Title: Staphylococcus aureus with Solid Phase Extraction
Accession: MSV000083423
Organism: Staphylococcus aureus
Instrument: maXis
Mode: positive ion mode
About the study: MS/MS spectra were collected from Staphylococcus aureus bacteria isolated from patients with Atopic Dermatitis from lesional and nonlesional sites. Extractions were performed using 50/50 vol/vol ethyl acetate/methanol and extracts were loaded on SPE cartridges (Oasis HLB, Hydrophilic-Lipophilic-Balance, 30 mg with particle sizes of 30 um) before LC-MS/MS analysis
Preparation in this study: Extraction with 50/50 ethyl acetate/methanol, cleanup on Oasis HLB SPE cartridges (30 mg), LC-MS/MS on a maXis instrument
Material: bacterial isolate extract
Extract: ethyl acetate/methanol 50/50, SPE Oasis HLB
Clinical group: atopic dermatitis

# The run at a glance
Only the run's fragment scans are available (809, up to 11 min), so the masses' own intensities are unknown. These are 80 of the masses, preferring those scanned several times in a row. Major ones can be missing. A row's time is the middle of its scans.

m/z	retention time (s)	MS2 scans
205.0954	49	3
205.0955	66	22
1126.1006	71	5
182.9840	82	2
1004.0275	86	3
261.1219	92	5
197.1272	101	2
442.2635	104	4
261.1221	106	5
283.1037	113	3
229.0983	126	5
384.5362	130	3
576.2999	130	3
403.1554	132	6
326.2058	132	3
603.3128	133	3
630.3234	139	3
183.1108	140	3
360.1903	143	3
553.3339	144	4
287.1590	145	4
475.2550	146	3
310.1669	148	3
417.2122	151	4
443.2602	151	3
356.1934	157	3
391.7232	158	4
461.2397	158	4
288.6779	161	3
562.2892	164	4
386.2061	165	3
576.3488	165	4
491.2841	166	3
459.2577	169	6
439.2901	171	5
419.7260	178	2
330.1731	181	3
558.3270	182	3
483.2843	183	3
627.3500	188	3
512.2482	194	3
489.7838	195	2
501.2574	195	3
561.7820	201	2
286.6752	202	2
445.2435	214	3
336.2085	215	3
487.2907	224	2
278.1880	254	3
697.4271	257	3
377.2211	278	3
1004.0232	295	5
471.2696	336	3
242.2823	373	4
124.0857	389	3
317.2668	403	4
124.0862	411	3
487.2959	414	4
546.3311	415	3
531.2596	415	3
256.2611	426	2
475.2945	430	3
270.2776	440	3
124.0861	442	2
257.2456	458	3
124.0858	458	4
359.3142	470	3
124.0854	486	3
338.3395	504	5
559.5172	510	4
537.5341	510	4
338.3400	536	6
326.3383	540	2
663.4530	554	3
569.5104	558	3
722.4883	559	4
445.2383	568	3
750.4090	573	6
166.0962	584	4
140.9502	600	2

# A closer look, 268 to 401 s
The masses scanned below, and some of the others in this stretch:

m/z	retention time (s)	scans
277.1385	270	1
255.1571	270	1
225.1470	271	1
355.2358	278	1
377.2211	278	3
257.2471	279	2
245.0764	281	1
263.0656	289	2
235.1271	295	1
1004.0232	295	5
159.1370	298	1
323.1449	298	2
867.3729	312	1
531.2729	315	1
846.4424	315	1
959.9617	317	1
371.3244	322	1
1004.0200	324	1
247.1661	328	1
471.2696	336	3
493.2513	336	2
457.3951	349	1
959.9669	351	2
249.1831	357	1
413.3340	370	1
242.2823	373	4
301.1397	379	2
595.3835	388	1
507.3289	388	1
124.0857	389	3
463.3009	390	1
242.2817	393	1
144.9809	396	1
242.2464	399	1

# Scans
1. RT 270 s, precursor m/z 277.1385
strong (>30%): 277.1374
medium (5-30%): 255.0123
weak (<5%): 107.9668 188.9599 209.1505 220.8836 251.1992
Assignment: The ion is C14H22NaO4+. Another ion of the same compound would help confirm this.

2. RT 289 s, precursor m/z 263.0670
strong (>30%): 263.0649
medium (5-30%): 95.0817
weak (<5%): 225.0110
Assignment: The ion is C15H12NaO3+. Another ion of the same compound would help confirm this.

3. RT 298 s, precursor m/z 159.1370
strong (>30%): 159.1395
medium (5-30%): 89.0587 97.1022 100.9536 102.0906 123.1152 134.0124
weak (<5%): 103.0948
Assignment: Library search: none. No confident formula. Mass differences fit 2 H2O to 123.1152. Small ions: 97.1022 C7H13+, 89.0587 C4H9O2+. Possible markers: 89.0587 (polyethylene glycol unit).

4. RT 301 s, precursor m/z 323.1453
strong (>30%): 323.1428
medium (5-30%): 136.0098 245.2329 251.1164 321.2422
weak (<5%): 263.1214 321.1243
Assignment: Tentative composition C15H24NaO6+. A better scan would help confirm this.

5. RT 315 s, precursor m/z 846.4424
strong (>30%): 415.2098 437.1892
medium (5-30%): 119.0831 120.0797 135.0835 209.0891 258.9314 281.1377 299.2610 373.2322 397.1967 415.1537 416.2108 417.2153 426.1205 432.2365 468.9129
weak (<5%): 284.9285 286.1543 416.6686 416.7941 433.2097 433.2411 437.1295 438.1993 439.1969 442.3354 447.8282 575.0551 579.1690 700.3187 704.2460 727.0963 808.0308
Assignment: Tentative composition C48H64NO12+. Another ion of the same compound would help confirm this.
Peak formulas, by exact mass:
  439.1969 C22H31O9+
  438.1993 C18H32NO11+
  432.2365 C24H34NO6+
  426.1205 C22H20NO8+
  415.2098 C24H31O6+
  373.2322 C23H33O4+
  281.1377 C15H21O5+
  120.0797 C8H10N+

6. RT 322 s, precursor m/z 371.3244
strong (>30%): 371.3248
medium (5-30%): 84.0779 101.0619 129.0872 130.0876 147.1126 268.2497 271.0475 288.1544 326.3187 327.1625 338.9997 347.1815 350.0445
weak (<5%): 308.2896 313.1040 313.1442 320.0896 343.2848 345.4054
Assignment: Tentative composition C21H43N2O3+. A better scan would help confirm this.

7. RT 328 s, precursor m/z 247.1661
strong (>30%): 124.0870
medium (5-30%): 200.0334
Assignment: Tentative composition C12H19N6+. A better scan would help confirm this.
Peak formulas, by exact mass:
  124.0870 C6H10N3+

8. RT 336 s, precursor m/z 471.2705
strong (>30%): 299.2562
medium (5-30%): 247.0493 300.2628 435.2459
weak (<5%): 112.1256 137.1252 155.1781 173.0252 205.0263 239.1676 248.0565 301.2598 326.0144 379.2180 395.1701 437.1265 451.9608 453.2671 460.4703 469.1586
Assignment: Likely the lipid LPG 15:0 (C21H43O9P, [M+H]+).
Peak formulas, by exact mass:
  435.2459 C21H40O7P+ (loss of 2 H2O)
  299.2562 C18H35O3+

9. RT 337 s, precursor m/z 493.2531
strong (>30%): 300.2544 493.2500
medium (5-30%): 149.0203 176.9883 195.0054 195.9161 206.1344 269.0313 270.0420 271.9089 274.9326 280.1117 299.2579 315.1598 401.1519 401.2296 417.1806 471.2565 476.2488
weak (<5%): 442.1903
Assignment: Comes out with scan 8, and the two masses fit one molecule, C21H43O9P, as [M+H]+ there and [M+Na]+ here. So this ion is probably C21H43NaO9P+.

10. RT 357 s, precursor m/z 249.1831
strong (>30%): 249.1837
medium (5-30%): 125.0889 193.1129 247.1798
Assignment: Tentative composition C16H25O2+. A better scan would help confirm this.

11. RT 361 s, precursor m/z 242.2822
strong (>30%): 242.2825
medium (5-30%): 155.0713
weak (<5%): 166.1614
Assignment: The ion is C16H36N+. A better scan would help confirm this.

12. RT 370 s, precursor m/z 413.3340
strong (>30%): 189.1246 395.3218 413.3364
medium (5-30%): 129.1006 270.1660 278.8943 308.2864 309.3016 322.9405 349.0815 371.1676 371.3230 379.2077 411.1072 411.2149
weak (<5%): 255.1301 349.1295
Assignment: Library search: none. Formula candidates: C23H45N2O4+, score 0.71. If right, neutral C23H44N2O4, [M+H]+. Under C23H45N2O4+: assigned product ions: 395.3218 C23H43N2O3+, 371.3230 C21H43N2O3+, 270.1660 C14H24NO4+, 129.1006 C6H13N2O+. Mass differences fit H2O to 395.3218, C2H2O to 371.3230.

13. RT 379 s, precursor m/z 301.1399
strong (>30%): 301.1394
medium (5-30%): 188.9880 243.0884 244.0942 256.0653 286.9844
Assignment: Tentative composition C16H22NaO4+. A better scan would help confirm this.

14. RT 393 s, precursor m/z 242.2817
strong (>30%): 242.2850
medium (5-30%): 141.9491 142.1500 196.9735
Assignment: The ion is C16H36N+. A better scan would help confirm this.

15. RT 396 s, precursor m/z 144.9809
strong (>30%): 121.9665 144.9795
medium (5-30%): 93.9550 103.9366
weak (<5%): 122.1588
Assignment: Tentative composition C2H7ClO3P+.

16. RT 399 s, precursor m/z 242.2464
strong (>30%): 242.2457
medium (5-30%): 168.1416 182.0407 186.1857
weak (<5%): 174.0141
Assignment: Tentative composition C15H32NO+. A better scan would help confirm this.

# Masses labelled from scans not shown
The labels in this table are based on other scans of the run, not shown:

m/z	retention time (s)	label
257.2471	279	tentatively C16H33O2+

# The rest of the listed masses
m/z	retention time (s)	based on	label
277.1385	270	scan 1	probably C14H22NaO4+
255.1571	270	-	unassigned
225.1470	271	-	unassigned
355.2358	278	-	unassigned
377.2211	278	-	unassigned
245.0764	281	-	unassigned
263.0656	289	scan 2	probably C15H12NaO3+
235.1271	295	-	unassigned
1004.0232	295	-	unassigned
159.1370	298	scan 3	unassigned
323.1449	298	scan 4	tentatively C15H24NaO6+
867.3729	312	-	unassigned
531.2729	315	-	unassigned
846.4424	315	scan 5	tentatively C48H64NO12+
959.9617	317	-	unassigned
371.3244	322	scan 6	tentatively C21H43N2O3+
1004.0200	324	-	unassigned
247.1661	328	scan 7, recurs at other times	tentatively C12H19N6+ (perhaps background, or a peak's tail)
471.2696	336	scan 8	likely LPG 15:0, C21H43O9P [M+H]+
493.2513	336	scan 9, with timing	probably [M+Na]+ of the molecule that gives 471.2696 (likely LPG 15:0)
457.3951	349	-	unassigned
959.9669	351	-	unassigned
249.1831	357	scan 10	tentatively C16H25O2+
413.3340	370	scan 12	unassigned
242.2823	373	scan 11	probably C16H36N+
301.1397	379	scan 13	tentatively C16H22NaO4+
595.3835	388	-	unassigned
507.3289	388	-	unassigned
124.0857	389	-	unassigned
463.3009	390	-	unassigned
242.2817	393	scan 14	probably C16H36N+
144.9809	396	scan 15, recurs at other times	tentatively C2H7ClO3P+ (perhaps background, or a peak's tail)
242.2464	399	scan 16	tentatively C15H32NO+

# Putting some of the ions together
- At 336 s, 2 masses probably come from one molecule, likely LPG 15:0 (C21H43O9P): 471.2696 [M+H]+ and 493.2513 [M+Na]+.